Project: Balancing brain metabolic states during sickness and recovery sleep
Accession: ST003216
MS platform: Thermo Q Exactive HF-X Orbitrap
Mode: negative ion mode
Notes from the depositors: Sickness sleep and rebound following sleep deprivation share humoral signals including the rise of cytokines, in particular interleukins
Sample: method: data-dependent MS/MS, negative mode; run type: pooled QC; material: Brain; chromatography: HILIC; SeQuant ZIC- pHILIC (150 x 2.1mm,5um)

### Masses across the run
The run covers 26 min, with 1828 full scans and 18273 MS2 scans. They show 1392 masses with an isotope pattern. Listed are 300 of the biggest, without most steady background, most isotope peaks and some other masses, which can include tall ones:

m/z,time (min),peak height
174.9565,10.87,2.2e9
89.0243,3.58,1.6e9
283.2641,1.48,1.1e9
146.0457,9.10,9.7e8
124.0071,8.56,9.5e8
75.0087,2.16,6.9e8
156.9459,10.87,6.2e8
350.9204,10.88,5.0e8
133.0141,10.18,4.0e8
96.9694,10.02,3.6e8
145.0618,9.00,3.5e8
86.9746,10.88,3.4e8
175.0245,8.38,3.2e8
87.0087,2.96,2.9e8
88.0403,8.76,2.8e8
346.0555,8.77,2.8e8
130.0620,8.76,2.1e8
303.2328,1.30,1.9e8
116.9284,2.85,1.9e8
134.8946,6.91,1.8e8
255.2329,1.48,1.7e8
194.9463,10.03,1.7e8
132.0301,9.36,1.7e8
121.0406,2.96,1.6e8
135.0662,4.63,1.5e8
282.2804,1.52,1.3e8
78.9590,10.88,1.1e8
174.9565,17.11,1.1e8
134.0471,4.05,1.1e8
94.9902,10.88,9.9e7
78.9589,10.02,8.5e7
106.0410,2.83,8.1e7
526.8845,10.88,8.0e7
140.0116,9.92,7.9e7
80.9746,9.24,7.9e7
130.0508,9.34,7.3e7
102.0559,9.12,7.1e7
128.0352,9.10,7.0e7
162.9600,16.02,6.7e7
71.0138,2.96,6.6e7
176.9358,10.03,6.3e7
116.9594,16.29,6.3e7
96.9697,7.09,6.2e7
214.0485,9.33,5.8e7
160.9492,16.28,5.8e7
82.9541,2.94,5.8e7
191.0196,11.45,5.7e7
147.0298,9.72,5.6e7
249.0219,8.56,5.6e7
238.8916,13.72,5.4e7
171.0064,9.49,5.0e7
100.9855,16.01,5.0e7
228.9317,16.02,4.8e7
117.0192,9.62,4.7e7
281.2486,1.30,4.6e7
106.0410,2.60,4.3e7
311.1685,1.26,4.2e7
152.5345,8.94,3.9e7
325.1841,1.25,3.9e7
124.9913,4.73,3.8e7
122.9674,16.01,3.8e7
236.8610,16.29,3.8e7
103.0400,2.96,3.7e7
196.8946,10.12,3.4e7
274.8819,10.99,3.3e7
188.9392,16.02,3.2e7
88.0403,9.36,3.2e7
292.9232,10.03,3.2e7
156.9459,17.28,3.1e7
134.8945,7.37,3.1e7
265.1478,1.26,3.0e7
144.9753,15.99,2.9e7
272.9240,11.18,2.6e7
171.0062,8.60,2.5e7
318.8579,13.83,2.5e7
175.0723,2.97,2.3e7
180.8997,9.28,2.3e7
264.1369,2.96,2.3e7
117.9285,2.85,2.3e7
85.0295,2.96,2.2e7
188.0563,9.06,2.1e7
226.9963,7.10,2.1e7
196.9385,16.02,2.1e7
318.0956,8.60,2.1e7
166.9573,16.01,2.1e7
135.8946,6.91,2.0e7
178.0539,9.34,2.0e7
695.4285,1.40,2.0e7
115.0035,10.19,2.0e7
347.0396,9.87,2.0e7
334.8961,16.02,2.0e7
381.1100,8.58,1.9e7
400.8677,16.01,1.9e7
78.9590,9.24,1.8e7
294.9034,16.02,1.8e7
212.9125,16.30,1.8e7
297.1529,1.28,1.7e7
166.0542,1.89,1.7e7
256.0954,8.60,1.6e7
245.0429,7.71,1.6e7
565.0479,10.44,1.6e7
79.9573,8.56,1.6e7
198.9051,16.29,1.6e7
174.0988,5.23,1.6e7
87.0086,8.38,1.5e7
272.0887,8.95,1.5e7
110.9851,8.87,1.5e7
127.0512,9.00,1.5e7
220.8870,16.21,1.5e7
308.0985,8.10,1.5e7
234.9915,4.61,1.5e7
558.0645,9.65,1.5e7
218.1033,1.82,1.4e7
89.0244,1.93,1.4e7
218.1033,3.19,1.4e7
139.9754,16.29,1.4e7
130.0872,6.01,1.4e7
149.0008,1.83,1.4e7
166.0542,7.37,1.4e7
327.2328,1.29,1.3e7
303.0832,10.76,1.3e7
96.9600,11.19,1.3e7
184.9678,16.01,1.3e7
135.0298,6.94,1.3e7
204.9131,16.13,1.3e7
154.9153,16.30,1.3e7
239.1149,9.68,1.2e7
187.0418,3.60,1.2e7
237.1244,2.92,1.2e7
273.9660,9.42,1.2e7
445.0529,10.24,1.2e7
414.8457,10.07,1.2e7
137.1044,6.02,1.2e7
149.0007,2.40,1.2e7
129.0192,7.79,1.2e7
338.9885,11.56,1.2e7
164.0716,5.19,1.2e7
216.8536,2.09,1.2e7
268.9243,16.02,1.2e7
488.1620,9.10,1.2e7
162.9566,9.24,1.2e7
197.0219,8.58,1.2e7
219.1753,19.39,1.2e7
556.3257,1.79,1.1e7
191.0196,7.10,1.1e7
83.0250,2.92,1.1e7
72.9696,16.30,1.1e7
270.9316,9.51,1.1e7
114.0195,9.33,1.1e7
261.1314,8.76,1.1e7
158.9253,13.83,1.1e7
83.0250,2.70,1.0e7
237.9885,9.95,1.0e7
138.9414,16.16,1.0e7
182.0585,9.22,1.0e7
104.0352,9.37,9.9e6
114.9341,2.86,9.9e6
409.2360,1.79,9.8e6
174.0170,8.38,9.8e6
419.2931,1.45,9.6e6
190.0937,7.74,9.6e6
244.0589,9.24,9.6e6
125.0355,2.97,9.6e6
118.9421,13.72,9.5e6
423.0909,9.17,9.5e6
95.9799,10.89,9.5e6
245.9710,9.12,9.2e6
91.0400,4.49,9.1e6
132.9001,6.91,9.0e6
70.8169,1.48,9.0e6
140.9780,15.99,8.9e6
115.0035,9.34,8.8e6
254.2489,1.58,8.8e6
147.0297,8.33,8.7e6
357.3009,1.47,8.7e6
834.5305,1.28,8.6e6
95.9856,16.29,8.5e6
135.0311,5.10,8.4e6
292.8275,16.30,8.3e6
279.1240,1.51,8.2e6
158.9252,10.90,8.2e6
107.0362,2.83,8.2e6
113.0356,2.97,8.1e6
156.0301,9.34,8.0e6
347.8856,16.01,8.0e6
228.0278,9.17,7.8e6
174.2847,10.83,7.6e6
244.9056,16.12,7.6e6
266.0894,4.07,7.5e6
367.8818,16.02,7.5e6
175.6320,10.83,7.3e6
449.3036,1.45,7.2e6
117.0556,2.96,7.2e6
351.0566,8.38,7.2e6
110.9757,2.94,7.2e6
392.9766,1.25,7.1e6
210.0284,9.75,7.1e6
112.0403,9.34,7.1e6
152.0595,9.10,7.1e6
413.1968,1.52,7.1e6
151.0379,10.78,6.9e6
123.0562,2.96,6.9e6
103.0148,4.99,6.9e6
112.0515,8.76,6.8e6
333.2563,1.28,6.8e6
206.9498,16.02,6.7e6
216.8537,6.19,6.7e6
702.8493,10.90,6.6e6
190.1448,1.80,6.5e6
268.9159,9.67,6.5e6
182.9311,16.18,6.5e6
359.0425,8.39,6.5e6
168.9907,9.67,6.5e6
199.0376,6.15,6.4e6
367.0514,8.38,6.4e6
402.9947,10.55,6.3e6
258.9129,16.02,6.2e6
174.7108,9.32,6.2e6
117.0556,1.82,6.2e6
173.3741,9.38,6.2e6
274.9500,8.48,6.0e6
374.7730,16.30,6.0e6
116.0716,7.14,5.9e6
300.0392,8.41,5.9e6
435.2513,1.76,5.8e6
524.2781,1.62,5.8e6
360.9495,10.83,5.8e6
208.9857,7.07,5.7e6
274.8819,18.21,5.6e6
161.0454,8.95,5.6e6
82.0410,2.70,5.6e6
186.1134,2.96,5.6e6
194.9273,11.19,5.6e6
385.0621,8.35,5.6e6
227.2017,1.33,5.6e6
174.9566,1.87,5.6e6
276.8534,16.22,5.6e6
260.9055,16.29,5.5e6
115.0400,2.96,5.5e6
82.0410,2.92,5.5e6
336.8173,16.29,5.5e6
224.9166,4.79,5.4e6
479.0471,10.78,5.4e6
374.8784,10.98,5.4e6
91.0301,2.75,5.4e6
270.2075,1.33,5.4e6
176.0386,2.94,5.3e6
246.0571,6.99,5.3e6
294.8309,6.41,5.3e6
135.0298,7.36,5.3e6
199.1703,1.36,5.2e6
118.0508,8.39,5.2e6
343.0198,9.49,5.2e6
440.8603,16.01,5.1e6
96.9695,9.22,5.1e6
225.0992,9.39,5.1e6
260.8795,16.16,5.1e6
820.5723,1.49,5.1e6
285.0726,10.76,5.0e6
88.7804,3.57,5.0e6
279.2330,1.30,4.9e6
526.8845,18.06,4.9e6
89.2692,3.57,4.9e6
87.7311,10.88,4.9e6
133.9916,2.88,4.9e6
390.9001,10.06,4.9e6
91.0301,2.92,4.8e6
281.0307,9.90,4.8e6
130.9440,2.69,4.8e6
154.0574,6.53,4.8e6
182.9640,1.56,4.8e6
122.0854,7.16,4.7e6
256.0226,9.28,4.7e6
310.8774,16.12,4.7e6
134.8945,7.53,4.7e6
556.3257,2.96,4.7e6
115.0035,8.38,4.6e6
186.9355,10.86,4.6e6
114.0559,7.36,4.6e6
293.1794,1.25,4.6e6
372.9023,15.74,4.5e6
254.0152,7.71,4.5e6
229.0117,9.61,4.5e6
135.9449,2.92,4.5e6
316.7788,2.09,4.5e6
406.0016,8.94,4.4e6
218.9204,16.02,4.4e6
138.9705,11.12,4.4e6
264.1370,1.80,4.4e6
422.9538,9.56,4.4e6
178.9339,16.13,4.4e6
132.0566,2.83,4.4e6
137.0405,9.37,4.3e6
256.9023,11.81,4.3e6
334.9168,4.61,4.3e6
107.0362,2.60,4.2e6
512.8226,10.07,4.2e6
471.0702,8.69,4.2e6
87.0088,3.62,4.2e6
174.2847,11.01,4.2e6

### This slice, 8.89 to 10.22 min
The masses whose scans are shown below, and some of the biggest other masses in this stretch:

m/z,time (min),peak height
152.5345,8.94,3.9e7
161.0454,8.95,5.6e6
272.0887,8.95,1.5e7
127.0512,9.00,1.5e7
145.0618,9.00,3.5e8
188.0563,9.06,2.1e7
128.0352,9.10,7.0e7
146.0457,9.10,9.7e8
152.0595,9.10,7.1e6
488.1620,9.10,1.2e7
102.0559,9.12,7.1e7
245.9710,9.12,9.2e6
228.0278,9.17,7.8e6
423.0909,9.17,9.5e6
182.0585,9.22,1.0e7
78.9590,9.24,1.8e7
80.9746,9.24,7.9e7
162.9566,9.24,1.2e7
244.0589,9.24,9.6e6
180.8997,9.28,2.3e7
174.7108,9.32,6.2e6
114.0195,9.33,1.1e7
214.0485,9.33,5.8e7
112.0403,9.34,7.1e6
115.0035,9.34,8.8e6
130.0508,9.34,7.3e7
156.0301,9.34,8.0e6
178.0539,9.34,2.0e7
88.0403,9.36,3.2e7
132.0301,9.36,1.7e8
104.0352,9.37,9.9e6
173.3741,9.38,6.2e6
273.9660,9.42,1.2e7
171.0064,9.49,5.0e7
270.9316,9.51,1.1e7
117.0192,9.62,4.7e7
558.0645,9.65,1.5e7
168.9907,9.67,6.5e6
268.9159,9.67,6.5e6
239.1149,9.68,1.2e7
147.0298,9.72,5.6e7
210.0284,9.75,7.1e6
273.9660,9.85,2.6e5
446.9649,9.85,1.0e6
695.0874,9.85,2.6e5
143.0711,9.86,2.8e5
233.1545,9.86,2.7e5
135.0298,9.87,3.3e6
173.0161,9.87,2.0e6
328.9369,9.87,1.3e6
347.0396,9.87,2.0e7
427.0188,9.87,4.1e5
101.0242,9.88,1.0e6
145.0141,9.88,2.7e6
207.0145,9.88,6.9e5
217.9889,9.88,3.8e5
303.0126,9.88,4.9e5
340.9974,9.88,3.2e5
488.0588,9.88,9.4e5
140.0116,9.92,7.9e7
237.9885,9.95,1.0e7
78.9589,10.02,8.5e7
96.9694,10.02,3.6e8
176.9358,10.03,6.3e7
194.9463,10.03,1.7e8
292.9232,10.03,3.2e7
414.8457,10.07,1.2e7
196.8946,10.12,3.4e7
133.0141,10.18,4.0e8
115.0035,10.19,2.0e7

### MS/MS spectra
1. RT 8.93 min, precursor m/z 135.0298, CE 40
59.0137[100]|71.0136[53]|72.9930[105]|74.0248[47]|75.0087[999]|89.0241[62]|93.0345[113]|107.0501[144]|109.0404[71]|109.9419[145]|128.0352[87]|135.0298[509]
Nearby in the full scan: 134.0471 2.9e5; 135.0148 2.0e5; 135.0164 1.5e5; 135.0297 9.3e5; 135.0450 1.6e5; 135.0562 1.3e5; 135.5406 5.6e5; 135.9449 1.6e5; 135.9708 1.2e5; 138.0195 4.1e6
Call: Composition C4H7O5-; not identified further. (p = 1.00).
Assigned peaks: 135.0298 = precursor | 89.0241 = C3H5O3- (loss of CH2O2) | 75.0087 = C2H3O3- (loss of C2H4O2) | 72.9930 = C2HO3- (loss of C2H6O2) | 71.0136 = C3H3O2- (loss of CH2O2 + H2O) | 59.0137 = C2H3O2- (loss of C2H4O3)

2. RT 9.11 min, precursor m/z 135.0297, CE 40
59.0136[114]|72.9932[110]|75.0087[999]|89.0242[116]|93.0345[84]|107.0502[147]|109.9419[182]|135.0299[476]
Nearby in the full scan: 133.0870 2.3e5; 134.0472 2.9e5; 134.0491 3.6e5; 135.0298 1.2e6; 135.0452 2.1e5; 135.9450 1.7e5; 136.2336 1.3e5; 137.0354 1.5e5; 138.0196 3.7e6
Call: Level 3: C4H8O5 | [M-H]- | Threonic acid or isomer | O=C(O)C(O)C(O)CO. Class: Organic oxygen compounds / Organooxygen compounds.
Assigned peaks: 135.0299 = precursor | 89.0242 = C3H5O3- (loss of CH2O2) | 75.0087 = C2H3O3- (loss of C2H4O2) | 72.9932 = C2HO3- (loss of C2H6O2) | 59.0136 = C2H3O2- (loss of C2H4O3)

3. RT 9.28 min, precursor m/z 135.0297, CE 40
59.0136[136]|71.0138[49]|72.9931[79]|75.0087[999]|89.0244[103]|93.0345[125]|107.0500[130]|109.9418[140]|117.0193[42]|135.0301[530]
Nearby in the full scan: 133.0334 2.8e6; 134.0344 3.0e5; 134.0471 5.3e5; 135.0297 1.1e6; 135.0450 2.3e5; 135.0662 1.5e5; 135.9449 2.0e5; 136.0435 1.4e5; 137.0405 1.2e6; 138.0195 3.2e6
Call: C4H8O5, seen as [M-H]-. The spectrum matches Threonic acid, O=C(O)C(O)C(O)CO (MSI level 2). No standard was run, so an isomer is possible. Belongs to Organooxygen compounds.
Assigned peaks: 135.0301 = precursor | 117.0193 = C4H5O4- (loss of H2O) | 89.0244 = C3H5O3- (loss of CH2O2) | 75.0087 = C2H3O3- (loss of C2H4O2) | 72.9931 = C2HO3- (loss of C2H6O2) | 71.0138 = C3H3O2- (loss of CH2O2 + H2O) | 59.0136 = C2H3O2- acetate or sugar cross-ring ion

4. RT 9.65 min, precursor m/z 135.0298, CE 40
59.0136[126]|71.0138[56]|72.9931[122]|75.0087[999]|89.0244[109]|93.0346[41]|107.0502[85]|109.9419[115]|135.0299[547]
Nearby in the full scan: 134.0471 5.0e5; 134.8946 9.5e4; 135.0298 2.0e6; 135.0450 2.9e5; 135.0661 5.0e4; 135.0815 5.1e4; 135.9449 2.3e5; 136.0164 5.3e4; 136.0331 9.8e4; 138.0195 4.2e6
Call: Level 2: Threonic acid | C4H8O5 | [M-H]- | OC(=O)C(O)C(O)CO. (Organic oxygen compounds / Organooxygen compounds).
Assigned peaks: 135.0299 = precursor | 89.0244 = C3H5O3- (loss of CH2O2) | 75.0087 = C2H3O3- (loss of C2H4O2) | 72.9931 = C2HO3- (loss of C2H6O2) | 71.0138 = C3H3O2- (loss of CH2O2 + H2O) | 59.0136 = C2H3O2- acetate or sugar cross-ring ion

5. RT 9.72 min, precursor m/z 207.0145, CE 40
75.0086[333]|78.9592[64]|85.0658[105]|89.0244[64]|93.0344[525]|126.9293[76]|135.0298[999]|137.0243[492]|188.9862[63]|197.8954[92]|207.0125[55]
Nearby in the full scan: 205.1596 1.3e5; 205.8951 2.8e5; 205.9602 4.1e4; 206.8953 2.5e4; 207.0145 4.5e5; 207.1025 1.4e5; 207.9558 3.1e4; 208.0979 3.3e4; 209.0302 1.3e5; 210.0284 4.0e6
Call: C6H7O8-; most likely C6H8O8 as [M-H]-. No structure assigned. (p = 0.98).
Candidates for C6H8O8 [M-H]-, with the chance of each: 3,4-dihydroxy-2-oxalooxybutanoic acid, O=C(O)C(=O)OC(C(=O)O)C(O)CO (0.26) | none of these (0.74)
Assigned peaks: 207.0125 = precursor | 135.0298 = C4H7O5- (loss of C2O3) | 89.0244 = C3H5O3- | 75.0086 = C2H3O3-

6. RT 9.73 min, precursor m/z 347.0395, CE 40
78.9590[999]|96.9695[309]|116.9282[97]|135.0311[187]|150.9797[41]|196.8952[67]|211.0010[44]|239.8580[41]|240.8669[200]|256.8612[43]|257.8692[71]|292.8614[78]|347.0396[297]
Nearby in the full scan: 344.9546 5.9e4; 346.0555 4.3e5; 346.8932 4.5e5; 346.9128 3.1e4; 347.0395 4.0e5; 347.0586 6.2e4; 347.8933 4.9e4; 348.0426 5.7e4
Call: Likely Inosine-5'-monophosphate, O=c1nc[nH]c2c1ncn2C1OC(COP(=O)(O)O)C(O)C1O (C10H13N4O8P, [M-H]-). (p = 0.89) Class: Purine nucleotides. The spectrum may be mixed.
Candidates for C10H13N4O8P [M-H]-, with the chance of each: Inosine-5'-monophosphate, O=c1nc[nH]c2c1ncn2C1OC(COP(=O)(O)O)C(O)C1O (0.89) | none of these (0.11)
Assigned peaks: 347.0396 = precursor | 211.0010 = C5H8O7P- (*C1OC(COP(=O)(O)O)C(O)C1O) | 150.9797 = C3H4O5P- | 135.0311 = C5H3N4O- (*n1cnc2c(=O)nc[nH]c21) | 96.9695 = H2O4P- dihydrogen phosphate | 78.9590 = O3P- metaphosphate

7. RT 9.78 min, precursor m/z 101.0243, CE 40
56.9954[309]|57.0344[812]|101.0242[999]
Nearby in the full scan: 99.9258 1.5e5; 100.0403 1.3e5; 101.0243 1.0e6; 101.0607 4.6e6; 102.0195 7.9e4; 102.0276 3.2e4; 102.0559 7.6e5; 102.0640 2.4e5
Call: Composition C4H5O3-; not identified further. A better scan would help confirm this. (p = 0.98) The spectrum may be mixed.
Assigned peaks: 101.0242 = precursor | 57.0344 = C3H5O- (loss of CO2)

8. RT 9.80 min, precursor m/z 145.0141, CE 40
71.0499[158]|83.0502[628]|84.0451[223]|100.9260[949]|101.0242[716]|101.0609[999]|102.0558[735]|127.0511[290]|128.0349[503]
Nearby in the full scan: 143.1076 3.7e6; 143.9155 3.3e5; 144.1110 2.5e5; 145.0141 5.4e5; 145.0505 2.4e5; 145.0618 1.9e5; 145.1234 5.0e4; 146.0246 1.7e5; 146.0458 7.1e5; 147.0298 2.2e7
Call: Composition C5H5O5-; not identified further. Some main peaks are unassigned, so the spectrum may be mixed. The spectrum may be mixed.

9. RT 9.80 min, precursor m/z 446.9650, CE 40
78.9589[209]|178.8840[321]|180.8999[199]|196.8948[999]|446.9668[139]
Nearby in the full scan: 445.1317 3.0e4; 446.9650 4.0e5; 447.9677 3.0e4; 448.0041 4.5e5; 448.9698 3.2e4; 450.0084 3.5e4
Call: Likely inorganic or metal-containing ion. (p = 0.80)

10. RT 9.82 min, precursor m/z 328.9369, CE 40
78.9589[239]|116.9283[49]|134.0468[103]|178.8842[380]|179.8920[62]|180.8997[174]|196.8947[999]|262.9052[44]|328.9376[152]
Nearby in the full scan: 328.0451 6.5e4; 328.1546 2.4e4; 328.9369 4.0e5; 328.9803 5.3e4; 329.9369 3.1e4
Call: Likely inorganic or metal-containing ion. (p = 0.80)

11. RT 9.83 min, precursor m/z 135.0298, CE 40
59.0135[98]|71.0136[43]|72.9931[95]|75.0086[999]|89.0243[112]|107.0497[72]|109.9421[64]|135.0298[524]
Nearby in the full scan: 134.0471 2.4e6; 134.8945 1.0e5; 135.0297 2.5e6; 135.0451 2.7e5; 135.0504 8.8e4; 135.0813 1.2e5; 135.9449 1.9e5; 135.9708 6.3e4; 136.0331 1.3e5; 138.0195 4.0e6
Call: Putatively Threonic acid (C4H8O5, [M-H]-): C(O)C(O)C(O)C(=O)O. Compound class: Organic oxygen compounds > Organooxygen compounds.
Assigned peaks: 135.0298 = precursor | 89.0243 = C3H5O3- (loss of CH2O2) | 75.0086 = C2H3O3- (loss of C2H4O2) | 72.9931 = C2HO3- (loss of C2H6O2) | 71.0136 = C3H3O2- (loss of CH2O2 + H2O) | 59.0135 = C2H3O2- acetate or sugar cross-ring ion

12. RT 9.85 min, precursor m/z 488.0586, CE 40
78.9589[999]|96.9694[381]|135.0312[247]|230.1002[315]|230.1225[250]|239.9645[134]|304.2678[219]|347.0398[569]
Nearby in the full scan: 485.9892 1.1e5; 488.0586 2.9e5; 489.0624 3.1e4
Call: Losses from the precursor: C2H8NO4P to 347.0398.

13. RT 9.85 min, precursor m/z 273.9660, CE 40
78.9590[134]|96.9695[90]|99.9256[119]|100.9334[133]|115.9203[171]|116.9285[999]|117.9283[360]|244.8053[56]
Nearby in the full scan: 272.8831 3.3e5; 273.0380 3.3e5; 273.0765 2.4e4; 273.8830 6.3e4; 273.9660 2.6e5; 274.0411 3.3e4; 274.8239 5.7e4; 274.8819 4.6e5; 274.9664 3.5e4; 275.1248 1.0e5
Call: Likely inorganic or metal-containing ion. (p = 0.80)

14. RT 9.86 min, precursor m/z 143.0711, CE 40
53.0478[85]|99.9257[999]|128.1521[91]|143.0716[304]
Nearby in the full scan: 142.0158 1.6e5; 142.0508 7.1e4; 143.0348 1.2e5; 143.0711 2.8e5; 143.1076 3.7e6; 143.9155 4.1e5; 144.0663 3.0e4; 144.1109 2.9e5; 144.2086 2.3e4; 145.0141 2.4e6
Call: Ion formula probably C7H11O3-. The spectrum may be mixed.

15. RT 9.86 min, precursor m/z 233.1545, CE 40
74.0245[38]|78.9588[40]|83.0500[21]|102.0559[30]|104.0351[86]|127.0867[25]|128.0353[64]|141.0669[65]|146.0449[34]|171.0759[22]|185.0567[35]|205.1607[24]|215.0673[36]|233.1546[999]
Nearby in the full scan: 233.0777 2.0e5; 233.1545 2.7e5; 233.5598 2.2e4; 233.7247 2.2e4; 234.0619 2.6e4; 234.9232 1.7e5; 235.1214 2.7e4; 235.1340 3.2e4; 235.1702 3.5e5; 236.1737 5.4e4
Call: Ion formula probably C15H21O2-.

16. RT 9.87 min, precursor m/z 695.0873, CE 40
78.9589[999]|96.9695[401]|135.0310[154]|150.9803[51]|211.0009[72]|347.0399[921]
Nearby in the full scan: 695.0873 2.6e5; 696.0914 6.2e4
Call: Elutes with scan 6, and together they fit one molecule, C10H13N4O8P, as [M-H]- there and [2M-H]- here. The ion is then C20H25N8O16P2-.
Assigned peaks: 211.0009 = C5H8O7P- | 150.9803 = C3H4O5P- | 135.0310 = C5H3N4O- | 96.9695 = H2O4P- | 78.9589 = O3P-

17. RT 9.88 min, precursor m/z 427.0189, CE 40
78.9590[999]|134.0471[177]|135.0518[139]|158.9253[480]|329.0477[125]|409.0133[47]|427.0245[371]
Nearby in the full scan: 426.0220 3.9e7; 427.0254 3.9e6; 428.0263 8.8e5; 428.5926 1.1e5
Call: Likely inorganic or metal-containing ion. (p = 0.80) The spectrum may be mixed.

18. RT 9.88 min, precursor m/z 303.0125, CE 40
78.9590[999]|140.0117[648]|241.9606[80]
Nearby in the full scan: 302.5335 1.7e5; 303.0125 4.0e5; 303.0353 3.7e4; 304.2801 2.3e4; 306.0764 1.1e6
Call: Likely inorganic or metal-containing ion. (p = 0.80)

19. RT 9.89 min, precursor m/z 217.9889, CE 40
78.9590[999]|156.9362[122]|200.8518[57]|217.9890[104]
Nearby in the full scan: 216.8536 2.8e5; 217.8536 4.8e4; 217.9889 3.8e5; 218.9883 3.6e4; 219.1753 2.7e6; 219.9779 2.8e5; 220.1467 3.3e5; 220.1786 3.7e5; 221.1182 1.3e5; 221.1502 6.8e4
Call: Likely inorganic or metal-containing ion. (p = 0.80)

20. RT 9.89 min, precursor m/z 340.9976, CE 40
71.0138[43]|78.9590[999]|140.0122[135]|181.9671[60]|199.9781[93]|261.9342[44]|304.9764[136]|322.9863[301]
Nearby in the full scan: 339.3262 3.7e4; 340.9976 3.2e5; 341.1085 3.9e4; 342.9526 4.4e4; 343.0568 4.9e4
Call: Likely inorganic or metal-containing ion. (p = 0.65)

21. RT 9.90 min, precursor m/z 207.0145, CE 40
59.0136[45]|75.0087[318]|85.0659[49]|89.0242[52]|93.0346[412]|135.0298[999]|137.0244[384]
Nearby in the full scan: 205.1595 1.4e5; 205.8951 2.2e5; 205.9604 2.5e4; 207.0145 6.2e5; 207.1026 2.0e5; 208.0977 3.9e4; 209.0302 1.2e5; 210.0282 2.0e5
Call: C6H7O8-; most likely C6H8O8 as [M-H]-. No structure assigned. (p = 0.98).
Candidates for C6H8O8 [M-H]-, with the chance of each: 3,4-dihydroxy-2-oxalooxybutanoic acid, O=C(O)C(=O)OC(C(=O)O)C(O)CO (0.26) | none of these (0.74)
Assigned peaks: 135.0298 = C4H7O5- (loss of C2O3) | 89.0242 = C3H5O3- | 75.0087 = C2H3O3- | 59.0136 = C2H3O2-

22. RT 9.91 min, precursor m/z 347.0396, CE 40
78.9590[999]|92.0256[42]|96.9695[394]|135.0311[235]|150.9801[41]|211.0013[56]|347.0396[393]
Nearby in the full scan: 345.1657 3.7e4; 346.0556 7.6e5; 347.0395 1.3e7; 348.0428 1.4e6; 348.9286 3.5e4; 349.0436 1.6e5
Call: Inosine-5'-monophosphate, C10H13N4O8P, [M-H]-, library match (level 2). SMILES O=c1nc[nH]c2c1ncn2C1OC(COP(=O)(O)O)C(O)C1O Isomers are not excluded. Compound class: Nucleosides, nucleotides, and analogues > Purine nucleotides.
Assigned peaks: 347.0396 = precursor | 211.0013 = C5H8O7P- (*C1OC(COP(=O)(O)O)C(O)C1O) | 150.9801 = C3H4O5P- | 135.0311 = C5H3N4O- (*n1cnc2c(=O)nc[nH]c21) | 96.9695 = H2O4P- dihydrogen phosphate | 92.0256 = C4H2N3- | 78.9590 = O3P- metaphosphate

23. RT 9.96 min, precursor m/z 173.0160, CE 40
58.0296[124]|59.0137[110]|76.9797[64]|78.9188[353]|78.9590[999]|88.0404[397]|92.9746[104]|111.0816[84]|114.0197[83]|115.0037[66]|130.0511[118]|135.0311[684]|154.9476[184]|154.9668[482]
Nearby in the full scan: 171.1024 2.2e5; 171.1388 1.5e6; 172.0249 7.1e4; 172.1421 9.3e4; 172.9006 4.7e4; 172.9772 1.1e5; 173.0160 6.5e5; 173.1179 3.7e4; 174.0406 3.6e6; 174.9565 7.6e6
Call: Unassigned.

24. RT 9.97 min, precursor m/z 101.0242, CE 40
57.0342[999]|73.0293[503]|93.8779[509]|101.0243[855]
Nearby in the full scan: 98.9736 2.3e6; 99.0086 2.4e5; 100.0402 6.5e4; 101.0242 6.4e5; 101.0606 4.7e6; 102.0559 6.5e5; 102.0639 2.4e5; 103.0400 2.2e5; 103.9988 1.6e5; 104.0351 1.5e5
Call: Composition C4H5O3-; not identified further. (p = 1.00).
Assigned peaks: 101.0243 = precursor | 73.0293 = C3H5O2- (loss of CO) | 57.0342 = C3H5O- (loss of CO2)

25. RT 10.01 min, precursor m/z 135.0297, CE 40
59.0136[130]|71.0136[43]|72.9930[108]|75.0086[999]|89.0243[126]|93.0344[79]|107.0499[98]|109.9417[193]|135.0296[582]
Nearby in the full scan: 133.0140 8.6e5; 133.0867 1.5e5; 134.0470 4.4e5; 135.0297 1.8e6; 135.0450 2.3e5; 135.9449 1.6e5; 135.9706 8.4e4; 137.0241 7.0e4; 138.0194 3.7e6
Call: Neutral formula C4H8O5 ([M-H]-); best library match Threonic acid, SMILES O=C(O)C(O)C(O)CO. Compound class: Organic oxygen compounds / Organooxygen compounds.
Assigned peaks: 135.0296 = precursor | 89.0243 = C3H5O3- (loss of CH2O2) | 75.0086 = C2H3O3- (loss of C2H4O2) | 72.9930 = C2HO3- (loss of C2H6O2) | 71.0136 = C3H3O2- (loss of CH2O2 + H2O) | 59.0136 = C2H3O2- acetate or sugar cross-ring ion

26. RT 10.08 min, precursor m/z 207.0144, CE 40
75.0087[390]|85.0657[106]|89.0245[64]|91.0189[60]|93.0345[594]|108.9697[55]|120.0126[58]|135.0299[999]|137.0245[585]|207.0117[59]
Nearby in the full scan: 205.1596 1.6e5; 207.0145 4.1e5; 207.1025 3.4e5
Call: C6H7O8-; most likely C6H8O8 as [M-H]-. No structure assigned. (p = 0.97).
Candidates for C6H8O8 [M-H]-, with the chance of each: 3,4-dihydroxy-2-oxalooxybutanoic acid, O=C(O)C(=O)OC(C(=O)O)C(O)CO (0.26) | none of these (0.74)
Assigned peaks: 135.0299 = C4H7O5- (loss of C2O3) | 89.0245 = C3H5O3- | 75.0087 = C2H3O3-

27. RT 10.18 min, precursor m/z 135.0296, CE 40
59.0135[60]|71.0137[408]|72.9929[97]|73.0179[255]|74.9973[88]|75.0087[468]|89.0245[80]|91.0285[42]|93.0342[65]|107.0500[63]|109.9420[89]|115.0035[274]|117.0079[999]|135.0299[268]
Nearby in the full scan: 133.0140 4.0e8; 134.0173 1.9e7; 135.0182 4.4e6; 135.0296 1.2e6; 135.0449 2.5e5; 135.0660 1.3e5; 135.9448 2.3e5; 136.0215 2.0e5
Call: Composition C4H7O5-; not identified further. The spectrum may be mixed.

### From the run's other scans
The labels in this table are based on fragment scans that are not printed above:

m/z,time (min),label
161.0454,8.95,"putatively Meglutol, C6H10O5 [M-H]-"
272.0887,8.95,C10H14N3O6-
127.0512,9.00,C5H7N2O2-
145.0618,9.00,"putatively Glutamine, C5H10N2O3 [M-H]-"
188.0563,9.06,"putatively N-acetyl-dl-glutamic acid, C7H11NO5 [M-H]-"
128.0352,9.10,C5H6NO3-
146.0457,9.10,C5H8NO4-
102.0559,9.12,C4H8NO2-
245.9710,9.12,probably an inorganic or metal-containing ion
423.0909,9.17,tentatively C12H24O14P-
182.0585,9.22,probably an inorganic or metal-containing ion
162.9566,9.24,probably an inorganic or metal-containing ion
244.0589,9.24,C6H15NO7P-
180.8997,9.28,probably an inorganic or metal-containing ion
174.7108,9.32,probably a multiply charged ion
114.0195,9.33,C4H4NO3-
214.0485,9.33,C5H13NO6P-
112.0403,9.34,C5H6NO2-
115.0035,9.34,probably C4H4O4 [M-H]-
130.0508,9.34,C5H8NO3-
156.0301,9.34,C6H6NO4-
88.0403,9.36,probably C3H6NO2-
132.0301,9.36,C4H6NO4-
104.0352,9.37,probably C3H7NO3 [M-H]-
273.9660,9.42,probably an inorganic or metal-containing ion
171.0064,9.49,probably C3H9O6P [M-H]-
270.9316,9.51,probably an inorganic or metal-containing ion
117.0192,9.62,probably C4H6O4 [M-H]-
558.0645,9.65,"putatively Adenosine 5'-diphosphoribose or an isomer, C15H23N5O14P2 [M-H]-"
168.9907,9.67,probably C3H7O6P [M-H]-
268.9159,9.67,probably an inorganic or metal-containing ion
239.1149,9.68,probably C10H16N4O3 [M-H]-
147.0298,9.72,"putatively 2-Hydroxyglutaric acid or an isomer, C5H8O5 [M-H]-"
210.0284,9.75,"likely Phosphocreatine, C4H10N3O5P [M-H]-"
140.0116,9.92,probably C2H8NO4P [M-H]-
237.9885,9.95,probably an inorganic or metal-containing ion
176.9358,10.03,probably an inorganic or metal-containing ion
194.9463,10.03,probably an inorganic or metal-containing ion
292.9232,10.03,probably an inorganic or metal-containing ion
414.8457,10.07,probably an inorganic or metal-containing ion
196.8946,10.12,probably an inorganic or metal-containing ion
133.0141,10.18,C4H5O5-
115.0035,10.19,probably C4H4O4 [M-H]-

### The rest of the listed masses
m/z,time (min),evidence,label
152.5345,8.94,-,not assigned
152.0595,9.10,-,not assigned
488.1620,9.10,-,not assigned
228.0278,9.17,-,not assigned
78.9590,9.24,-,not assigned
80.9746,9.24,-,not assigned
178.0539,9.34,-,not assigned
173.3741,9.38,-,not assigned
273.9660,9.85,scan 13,probably an inorganic or metal-containing ion
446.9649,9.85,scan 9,probably an inorganic or metal-containing ion
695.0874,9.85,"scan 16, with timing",probably [2M-H]- of the molecule that gives 347.0396 (likely Inosine-5'-monophosphate)
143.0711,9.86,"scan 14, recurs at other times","tentatively C7H11O3- (the spectrum may be mixed) (perhaps background, or a peak's tail)"
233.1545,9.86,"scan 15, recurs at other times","tentatively C15H21O2- (perhaps background, or a peak's tail)"
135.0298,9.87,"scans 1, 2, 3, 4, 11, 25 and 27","putatively Threonic acid, C4H8O5 [M-H]-"
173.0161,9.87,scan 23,not assigned
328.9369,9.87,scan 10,probably an inorganic or metal-containing ion
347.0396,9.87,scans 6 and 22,"likely Inosine-5'-monophosphate, C10H13N4O8P [M-H]- (the spectrum may be mixed)"
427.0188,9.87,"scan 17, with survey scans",probably an isotope peak of 426.0221
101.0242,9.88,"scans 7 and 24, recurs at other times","probably C4H5O3- (the spectrum may be mixed) (perhaps background, or a peak's tail)"
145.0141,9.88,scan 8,probably C5H5O5- (the spectrum may be mixed)
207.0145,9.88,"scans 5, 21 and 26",probably C6H8O8 [M-H]-
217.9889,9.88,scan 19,probably an inorganic or metal-containing ion
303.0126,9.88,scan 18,probably an inorganic or metal-containing ion
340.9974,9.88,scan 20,probably an inorganic or metal-containing ion
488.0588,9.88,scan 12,not assigned
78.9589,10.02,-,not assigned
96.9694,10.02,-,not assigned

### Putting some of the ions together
- At 9.87 min, 2 masses probably come from one molecule, likely Inosine-5'-monophosphate (C10H13N4O8P): 347.0396 [M-H]- and 695.0874 [2M-H]-.